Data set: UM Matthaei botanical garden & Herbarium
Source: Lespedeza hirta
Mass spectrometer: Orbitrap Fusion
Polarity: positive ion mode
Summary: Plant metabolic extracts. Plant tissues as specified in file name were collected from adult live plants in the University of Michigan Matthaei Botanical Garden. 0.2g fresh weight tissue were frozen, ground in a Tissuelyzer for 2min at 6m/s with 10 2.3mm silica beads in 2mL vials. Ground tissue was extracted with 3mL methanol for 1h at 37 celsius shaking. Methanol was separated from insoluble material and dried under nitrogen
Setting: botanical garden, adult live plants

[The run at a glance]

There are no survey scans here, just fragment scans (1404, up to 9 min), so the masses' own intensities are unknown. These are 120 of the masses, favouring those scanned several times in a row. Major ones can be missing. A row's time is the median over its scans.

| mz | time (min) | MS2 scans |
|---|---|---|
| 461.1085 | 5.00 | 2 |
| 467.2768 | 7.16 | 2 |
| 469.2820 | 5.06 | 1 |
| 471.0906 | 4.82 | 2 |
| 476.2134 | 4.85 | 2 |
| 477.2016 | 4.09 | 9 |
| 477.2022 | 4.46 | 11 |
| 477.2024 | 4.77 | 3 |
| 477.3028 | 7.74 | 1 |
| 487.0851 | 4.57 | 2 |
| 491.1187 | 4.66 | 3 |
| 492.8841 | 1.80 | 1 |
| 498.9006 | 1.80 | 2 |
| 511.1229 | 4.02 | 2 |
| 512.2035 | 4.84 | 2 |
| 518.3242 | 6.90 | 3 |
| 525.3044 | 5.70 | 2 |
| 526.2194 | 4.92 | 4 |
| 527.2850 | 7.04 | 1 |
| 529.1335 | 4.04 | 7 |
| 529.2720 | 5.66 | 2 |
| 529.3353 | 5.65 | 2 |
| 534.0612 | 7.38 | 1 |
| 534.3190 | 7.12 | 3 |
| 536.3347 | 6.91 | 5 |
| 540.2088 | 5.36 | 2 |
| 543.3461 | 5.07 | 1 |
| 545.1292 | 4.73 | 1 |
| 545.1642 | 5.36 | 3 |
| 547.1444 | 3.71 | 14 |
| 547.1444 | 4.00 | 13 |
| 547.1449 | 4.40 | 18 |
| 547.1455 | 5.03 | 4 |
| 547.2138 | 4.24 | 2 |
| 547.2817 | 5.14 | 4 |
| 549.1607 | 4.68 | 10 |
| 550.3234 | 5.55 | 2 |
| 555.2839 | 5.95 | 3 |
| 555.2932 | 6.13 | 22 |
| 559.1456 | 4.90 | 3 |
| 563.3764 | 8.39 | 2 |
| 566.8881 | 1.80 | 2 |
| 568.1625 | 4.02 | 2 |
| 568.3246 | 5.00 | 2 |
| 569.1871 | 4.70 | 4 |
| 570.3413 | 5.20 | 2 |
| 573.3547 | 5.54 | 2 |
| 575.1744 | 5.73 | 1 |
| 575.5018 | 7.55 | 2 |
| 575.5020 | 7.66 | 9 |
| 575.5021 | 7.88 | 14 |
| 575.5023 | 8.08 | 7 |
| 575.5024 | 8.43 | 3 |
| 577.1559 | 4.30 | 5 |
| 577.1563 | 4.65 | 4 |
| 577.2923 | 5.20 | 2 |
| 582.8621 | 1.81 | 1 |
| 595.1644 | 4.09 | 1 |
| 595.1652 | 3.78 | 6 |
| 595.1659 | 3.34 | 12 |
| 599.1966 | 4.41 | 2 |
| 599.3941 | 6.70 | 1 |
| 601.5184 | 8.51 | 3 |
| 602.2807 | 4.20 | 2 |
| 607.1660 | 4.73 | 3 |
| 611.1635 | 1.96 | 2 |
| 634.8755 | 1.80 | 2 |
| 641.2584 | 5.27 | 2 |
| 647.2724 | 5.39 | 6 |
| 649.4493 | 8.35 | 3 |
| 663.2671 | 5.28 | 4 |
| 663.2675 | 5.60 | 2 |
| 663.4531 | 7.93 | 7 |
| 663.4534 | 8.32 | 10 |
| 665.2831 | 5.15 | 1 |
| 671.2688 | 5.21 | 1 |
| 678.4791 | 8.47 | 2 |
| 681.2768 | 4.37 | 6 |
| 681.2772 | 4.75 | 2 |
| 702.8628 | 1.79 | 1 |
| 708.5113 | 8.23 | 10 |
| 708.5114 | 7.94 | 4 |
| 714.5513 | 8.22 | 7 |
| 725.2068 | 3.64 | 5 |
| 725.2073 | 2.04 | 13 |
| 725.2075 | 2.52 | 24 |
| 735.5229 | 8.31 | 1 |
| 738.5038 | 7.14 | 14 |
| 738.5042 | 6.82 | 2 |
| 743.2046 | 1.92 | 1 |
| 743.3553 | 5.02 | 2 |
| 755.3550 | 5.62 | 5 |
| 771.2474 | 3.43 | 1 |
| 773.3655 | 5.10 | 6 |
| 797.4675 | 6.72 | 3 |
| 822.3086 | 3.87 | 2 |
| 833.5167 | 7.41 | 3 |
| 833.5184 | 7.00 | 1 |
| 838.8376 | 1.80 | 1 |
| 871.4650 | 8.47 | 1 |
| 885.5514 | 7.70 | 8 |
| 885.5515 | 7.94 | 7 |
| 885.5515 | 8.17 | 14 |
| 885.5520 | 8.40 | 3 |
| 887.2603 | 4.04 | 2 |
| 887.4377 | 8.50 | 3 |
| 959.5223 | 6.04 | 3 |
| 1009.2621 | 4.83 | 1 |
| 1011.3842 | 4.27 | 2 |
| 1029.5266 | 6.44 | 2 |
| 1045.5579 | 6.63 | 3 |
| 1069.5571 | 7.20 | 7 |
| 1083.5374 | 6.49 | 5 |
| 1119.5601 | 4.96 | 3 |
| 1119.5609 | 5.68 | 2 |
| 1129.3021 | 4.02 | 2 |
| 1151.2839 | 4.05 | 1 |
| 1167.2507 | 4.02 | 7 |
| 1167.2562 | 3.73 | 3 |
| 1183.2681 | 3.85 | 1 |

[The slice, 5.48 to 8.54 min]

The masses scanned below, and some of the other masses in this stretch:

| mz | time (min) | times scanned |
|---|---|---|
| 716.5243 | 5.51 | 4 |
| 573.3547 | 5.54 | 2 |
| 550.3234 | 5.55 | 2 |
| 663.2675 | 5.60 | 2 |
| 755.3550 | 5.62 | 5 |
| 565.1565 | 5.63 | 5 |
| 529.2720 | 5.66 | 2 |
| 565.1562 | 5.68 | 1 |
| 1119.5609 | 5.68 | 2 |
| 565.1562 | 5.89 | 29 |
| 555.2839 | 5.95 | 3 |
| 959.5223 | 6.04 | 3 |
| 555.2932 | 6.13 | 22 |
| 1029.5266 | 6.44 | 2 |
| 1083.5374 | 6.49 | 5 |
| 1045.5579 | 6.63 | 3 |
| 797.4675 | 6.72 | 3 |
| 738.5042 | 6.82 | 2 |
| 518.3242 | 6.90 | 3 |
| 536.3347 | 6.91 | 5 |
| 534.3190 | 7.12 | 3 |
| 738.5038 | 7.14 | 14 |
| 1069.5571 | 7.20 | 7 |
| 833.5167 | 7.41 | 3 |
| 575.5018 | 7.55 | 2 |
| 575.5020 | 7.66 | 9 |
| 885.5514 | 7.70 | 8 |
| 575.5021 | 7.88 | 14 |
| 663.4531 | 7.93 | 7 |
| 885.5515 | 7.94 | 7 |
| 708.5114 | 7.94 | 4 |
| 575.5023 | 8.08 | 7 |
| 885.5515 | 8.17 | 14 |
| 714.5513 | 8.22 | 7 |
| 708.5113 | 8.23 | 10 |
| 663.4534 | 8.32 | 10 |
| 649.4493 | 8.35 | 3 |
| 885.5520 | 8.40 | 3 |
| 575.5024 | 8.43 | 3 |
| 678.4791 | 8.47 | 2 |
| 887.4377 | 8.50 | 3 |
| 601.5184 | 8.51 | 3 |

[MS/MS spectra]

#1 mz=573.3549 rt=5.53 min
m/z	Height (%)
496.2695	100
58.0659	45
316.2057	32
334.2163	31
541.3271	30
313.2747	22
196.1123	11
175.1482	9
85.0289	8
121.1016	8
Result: Ion formula probably C35H50NaO5+. Another ion of the same compound would help confirm this. Much of the strong signal is not assigned to this ion.

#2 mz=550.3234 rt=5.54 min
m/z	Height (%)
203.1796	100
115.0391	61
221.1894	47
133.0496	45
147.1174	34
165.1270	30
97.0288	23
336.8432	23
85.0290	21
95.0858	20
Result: Composition C26H48NO11+; not identified further.
Peak formulas, by exact mass: 85.0290: C4H5O2+ | 95.0858: C7H11+ | 97.0288: C5H5O2+ | 115.0391: C5H7O3+ | 133.0496: C5H9O4+ | 147.1174: C11H15+ | 165.1270: C11H17O+ | 203.1796: C15H23+ | 221.1894: C15H25O+

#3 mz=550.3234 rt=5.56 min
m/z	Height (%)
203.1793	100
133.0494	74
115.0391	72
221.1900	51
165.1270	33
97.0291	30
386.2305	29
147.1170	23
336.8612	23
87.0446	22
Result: Likely formula C26H44O11 ([M+NH4]+, ion C26H48NO11+).
Peak formulas, by exact mass: 87.0446: C4H7O2+ | 97.0291: C5H5O2+ | 115.0391: C5H7O3+ | 133.0494: C5H9O4+ | 147.1170: C11H15+ | 165.1270: C11H17O+ | 203.1793: C15H23+ | 221.1900: C15H25O+ | 386.2305: C20H34O7+•

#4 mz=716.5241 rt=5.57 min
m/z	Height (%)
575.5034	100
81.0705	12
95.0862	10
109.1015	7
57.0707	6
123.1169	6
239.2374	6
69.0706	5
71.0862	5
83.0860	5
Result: Level 3: PE 34:2 | C39H74NO8P | [M+H]+.
Peak formulas, by exact mass: 57.0707: C4H9+ | 69.0706: C5H9+ | 71.0862: C5H11+ | 81.0705: C6H9+ | 83.0860: C6H11+ | 95.0862: C7H11+ | 109.1015: C8H13+ | 123.1169: C9H15+ | 239.2374: C16H31O+ | 575.5034: C37H67O4+

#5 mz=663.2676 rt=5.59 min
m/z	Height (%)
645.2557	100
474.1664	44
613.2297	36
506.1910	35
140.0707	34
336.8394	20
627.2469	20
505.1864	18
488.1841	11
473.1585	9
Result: Best formula C37H40N2O8 as [M+Na]+; not identified further.
Peak formulas, by exact mass: 140.0707: C7H10NO2+ | 474.1664: C29H25NNaO4+ | 488.1841: C30H27NNaO4+ | 505.1864: C29H29O8+ | 506.1910: C27H31NaO8+• | 645.2557: C37H38N2NaO7+

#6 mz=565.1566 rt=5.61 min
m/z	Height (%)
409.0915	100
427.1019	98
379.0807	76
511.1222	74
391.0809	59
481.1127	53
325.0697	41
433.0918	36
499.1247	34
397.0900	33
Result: C26H28O14, seen as [M+H]+. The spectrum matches Isoschaftoside, O=c1cc(-c2ccc(O)cc2)oc2c(C3OC(CO)C(O)C(O)C3O)c(O)c(C3OCC(O)C(O)C3O)c(O)c12 (MSI level 2). The spectrum does not separate it from Schaftoside (O=c1cc(-c2ccc(O)cc2)oc2c(C3OCC(O)C(O)C3O)c(O)c(C3OC(CO)C(O)C(O)C3O)c(O)c12). Belongs to Phenylpropanoids and polyketides > Flavonoids.
Peak formulas, by exact mass: 325.0697: C18H13O6+ | 427.1019: C22H19O9+ | 433.0918: C24H17O8+ | 481.1127: C25H21O10+ | 499.1247: C25H23O11+ | 511.1222: C26H23O11+

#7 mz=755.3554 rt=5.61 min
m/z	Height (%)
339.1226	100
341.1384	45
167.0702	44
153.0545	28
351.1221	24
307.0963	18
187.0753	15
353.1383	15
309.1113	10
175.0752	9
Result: Candidate ion formulas, none certain: C41H56O11P+ 0.22. By mass alone: 153.0545 C8H9O3+.

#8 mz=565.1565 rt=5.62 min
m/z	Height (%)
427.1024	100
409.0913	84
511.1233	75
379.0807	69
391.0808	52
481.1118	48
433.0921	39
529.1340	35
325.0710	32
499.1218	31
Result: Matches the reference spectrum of Isoschaftoside. Formula C26H28O14, ion [M+H]+, structure O=c1cc(-c2ccc(O)cc2)oc2c(C3OC(CO)C(O)C(O)C3O)c(O)c(C3OCC(O)C(O)C3O)c(O)c12. Alternative with the same formula: Schaftoside (O=c1cc(-c2ccc(O)cc2)oc2c(C3OCC(O)C(O)C3O)c(O)c(C3OC(CO)C(O)C(O)C3O)c(O)c12). Class: Phenylpropanoids and polyketides / Flavonoids.
Peak formulas, by exact mass: 325.0710: C18H13O6+ | 427.1024: C22H19O9+ | 433.0921: C24H17O8+ | 481.1118: C25H21O10+ | 511.1233: C26H23O11+ | 529.1340: C26H25O12+

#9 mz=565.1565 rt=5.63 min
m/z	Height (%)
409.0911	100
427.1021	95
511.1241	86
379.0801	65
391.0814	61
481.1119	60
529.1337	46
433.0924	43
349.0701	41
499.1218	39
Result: Level 2: Isoschaftoside | C26H28O14 | [M+H]+ | O=c1cc(-c2ccc(O)cc2)oc2c(C3OC(CO)C(O)C(O)C3O)c(O)c(C3OCC(O)C(O)C3O)c(O)c12 Could also be Schaftoside (O=c1cc(-c2ccc(O)cc2)oc2c(C3OCC(O)C(O)C3O)c(O)c(C3OC(CO)C(O)C(O)C3O)c(O)c12). (Phenylpropanoids and polyketides > Flavonoids).
Peak formulas, by exact mass: 427.1021: C22H19O9+ | 433.0924: C24H17O8+ | 481.1119: C25H21O10+ | 511.1241: C26H23O11+ | 529.1337: C26H25O12+

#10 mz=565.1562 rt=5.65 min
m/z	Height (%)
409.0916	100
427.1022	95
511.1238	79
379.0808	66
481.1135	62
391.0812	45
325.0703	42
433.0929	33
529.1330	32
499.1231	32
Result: [M+H]+, C26H28O14, O=c1cc(-c2ccc(O)cc2)oc2c(C3OC(CO)C(O)C(O)C3O)c(O)c(C3OCC(O)C(O)C3O)c(O)c12, Isoschaftoside [level 2] The spectrum does not separate it from Schaftoside (O=c1cc(-c2ccc(O)cc2)oc2c(C3OCC(O)C(O)C3O)c(O)c(C3OC(CO)C(O)C(O)C3O)c(O)c12). Compound class: Phenylpropanoids and polyketides > Flavonoids.
Peak formulas, by exact mass: 325.0703: C18H13O6+ | 427.1022: C22H19O9+ | 433.0929: C24H17O8+ | 481.1135: C25H21O10+ | 499.1231: C25H23O11+ | 511.1238: C26H23O11+ | 529.1330: C26H25O12+

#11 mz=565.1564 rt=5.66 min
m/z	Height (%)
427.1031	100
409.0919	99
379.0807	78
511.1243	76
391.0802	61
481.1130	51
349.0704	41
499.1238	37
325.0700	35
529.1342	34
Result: Level 2: Isoschaftoside | C26H28O14 | [M+H]+ | c1cc(-c2cc(=O)c3c(O)c(C4OCC(O)C(O)C4O)c(O)c(C4OC(CO)C(O)C(O)C4O)c3o2)ccc1O Alternative with the same formula: Schaftoside (O=c1cc(-c2ccc(O)cc2)oc2c(C3OCC(O)C(O)C3O)c(O)c(C3OC(CO)C(O)C(O)C3O)c(O)c12). Belongs to Phenylpropanoids and polyketides / Flavonoids.
Peak formulas, by exact mass: 325.0700: C18H13O6+ | 427.1031: C22H19O9+ | 481.1130: C25H21O10+ | 499.1238: C25H23O11+ | 511.1243: C26H23O11+ | 529.1342: C26H25O12+

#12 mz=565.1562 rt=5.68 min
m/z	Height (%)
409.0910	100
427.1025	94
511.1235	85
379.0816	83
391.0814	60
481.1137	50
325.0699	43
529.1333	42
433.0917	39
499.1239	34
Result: [M+H]+ of Isoschaftoside (C26H28O14); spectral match. O=c1cc(-c2ccc(O)cc2)oc2c(C3OC(CO)C(O)C(O)C3O)c(O)c(C3OCC(O)C(O)C3O)c(O)c12 Could also be Schaftoside (O=c1cc(-c2ccc(O)cc2)oc2c(C3OCC(O)C(O)C3O)c(O)c(C3OC(CO)C(O)C(O)C3O)c(O)c12). (Phenylpropanoids and polyketides / Flavonoids).
Peak formulas, by exact mass: 325.0699: C18H13O6+ | 427.1025: C22H19O9+ | 433.0917: C24H17O8+ | 481.1137: C25H21O10+ | 499.1239: C25H23O11+ | 511.1235: C26H23O11+ | 529.1333: C26H25O12+

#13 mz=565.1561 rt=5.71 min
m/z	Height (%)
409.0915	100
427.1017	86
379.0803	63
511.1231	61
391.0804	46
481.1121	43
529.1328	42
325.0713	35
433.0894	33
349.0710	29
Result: Putatively Isoschaftoside (C26H28O14, [M+H]+): O=c1cc(-c2ccc(O)cc2)oc2c(C3OC(CO)C(O)C(O)C3O)c(O)c(C3OCC(O)C(O)C3O)c(O)c12 The isomer Schaftoside (O=c1cc(-c2ccc(O)cc2)oc2c(C3OCC(O)C(O)C3O)c(O)c(C3OC(CO)C(O)C(O)C3O)c(O)c12) fits about as well. Compound class: Phenylpropanoids and polyketides / Flavonoids.
Peak formulas, by exact mass: 325.0713: C18H13O6+ | 427.1017: C22H19O9+ | 481.1121: C25H21O10+ | 511.1231: C26H23O11+ | 529.1328: C26H25O12+

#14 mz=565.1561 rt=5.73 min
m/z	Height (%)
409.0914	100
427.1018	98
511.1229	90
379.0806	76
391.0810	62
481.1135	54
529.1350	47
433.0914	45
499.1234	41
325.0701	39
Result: Level 2: Isoschaftoside | C26H28O14 | [M+H]+ | Oc1ccc(-c2cc(=O)c3c(O)c(C4OCC(O)C(O)C4O)c(O)c(C4OC(CO)C(O)C(O)C4O)c3o2)cc1 The spectrum does not separate it from Schaftoside (O=c1cc(-c2ccc(O)cc2)oc2c(C3OCC(O)C(O)C3O)c(O)c(C3OC(CO)C(O)C(O)C3O)c(O)c12). (Phenylpropanoids and polyketides / Flavonoids).
Peak formulas, by exact mass: 325.0701: C18H13O6+ | 427.1018: C22H19O9+ | 433.0914: C24H17O8+ | 481.1135: C25H21O10+ | 499.1234: C25H23O11+ | 511.1229: C26H23O11+ | 529.1350: C26H25O12+

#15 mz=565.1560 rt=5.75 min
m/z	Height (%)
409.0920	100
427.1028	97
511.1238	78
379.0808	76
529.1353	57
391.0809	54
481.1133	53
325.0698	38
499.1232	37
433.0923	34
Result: C26H28O14, seen as [M+H]+. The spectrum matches Isoschaftoside, O=c1cc(-c2ccc(O)cc2)oc2c(C3OC(CO)C(O)C(O)C3O)c(O)c(C3OCC(O)C(O)C3O)c(O)c12 (MSI level 2). Could also be Schaftoside (O=c1cc(-c2ccc(O)cc2)oc2c(C3OCC(O)C(O)C3O)c(O)c(C3OC(CO)C(O)C(O)C3O)c(O)c12). Compound class: Phenylpropanoids and polyketides / Flavonoids.
Peak formulas, by exact mass: 325.0698: C18H13O6+ | 427.1028: C22H19O9+ | 433.0923: C24H17O8+ | 481.1133: C25H21O10+ | 499.1232: C25H23O11+ | 511.1238: C26H23O11+ | 529.1353: C26H25O12+

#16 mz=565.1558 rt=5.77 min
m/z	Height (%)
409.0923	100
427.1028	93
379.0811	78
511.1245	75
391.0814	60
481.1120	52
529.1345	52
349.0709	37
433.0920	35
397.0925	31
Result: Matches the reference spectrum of Isoschaftoside. Formula C26H28O14, ion [M+H]+, structure O=c1cc(-c2ccc(O)cc2)oc2c(C3OC(CO)C(O)C(O)C3O)c(O)c(C3OCC(O)C(O)C3O)c(O)c12. Compound class: Phenylpropanoids and polyketides / Flavonoids.
Peak formulas, by exact mass: 397.0925: C21H17O8+ | 427.1028: C22H19O9+ | 433.0920: C24H17O8+ | 481.1120: C25H21O10+ | 511.1245: C26H23O11+ | 529.1345: C26H25O12+

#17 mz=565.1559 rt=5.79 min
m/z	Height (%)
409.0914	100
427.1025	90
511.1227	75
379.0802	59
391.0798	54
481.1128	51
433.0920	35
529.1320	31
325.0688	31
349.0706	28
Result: Putatively Isoschaftoside (C26H28O14, [M+H]+): c1c(-c2ccc(O)cc2)oc2c(C3OC(CO)C(O)C(O)C3O)c(O)c(C3OCC(O)C(O)C3O)c(O)c2c1=O Alternative with the same formula: Schaftoside (O=c1cc(-c2ccc(O)cc2)oc2c(C3OCC(O)C(O)C3O)c(O)c(C3OC(CO)C(O)C(O)C3O)c(O)c12). (Flavonoids).
Peak formulas, by exact mass: 427.1025: C22H19O9+ | 433.0920: C24H17O8+ | 481.1128: C25H21O10+ | 511.1227: C26H23O11+

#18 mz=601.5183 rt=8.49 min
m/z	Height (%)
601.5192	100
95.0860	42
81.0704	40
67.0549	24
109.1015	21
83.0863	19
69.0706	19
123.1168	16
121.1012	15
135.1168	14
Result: Likely formula C39H70O5 ([M+H-H2O]+, ion C39H69O4+). Likely class: Glycerolipids.
Peak formulas, by exact mass: 67.0549: C5H7+ | 69.0706: C5H9+ | 81.0704: C6H9+ | 83.0863: C6H11+ | 95.0860: C7H11+ | 109.1015: C8H13+ | 121.1012: C9H13+ | 123.1168: C9H15+ | 135.1168: C10H15+ | 601.5192: C39H69O4+ precursor

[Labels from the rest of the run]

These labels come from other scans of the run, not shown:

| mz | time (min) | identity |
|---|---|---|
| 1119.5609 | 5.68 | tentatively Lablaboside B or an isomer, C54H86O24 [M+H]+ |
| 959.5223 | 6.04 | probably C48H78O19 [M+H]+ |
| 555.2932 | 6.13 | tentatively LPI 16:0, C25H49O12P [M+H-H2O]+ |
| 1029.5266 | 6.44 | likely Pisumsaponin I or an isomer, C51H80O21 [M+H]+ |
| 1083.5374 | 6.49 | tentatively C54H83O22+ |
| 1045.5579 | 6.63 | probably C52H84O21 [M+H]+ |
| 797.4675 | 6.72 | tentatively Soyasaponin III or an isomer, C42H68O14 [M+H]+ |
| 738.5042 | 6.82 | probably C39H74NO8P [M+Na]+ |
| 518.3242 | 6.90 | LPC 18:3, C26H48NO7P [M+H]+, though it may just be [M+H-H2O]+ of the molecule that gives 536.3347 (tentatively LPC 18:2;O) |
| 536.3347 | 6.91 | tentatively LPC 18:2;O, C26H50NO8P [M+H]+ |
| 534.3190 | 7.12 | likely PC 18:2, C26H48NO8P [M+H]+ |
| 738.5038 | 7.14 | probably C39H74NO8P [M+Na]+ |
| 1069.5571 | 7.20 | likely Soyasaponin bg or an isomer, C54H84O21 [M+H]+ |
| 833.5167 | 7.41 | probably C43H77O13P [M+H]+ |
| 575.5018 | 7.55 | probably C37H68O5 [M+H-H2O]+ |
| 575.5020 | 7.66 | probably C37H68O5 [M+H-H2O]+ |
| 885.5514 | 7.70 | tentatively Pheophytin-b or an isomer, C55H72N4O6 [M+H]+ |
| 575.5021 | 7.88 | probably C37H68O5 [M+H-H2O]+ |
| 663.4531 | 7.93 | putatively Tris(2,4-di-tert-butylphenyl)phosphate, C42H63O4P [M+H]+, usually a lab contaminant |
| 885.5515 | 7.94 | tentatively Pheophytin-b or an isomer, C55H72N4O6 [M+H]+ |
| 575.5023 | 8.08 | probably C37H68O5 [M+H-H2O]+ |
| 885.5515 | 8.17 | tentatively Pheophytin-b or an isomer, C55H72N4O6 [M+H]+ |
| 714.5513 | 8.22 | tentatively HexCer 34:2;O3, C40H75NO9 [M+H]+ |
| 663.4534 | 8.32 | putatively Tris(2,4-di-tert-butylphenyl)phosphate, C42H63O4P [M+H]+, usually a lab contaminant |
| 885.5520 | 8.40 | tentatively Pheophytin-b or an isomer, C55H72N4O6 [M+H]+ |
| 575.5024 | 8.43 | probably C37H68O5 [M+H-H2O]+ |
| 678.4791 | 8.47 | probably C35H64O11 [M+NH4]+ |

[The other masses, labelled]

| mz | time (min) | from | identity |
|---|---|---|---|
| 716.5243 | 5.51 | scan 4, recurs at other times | PE 34:2, C39H74NO8P [M+H]+ (perhaps background, or a peak's tail) |
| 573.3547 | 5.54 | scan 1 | tentatively C35H50NaO5+ (the spectrum may be mixed) |
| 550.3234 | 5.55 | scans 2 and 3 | probably C26H44O11 [M+NH4]+ |
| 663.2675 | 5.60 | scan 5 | probably C37H40N2O8 [M+Na]+ |
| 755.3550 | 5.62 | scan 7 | no label |
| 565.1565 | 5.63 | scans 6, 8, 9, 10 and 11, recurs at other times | putatively Isoschaftoside or an isomer, C26H28O14 [M+H]+ (perhaps background, or a peak's tail) |
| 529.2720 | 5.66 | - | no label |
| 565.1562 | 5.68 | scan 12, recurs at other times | putatively Isoschaftoside or an isomer, C26H28O14 [M+H]+ (perhaps background, or a peak's tail) |
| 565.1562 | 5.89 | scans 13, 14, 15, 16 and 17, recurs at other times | putatively Isoschaftoside or an isomer, C26H28O14 [M+H]+ (perhaps background, or a peak's tail) |
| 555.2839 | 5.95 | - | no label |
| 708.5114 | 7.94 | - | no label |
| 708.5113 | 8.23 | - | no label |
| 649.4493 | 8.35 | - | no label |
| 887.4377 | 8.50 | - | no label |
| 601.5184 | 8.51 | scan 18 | probably C39H70O5 [M+H-H2O]+ |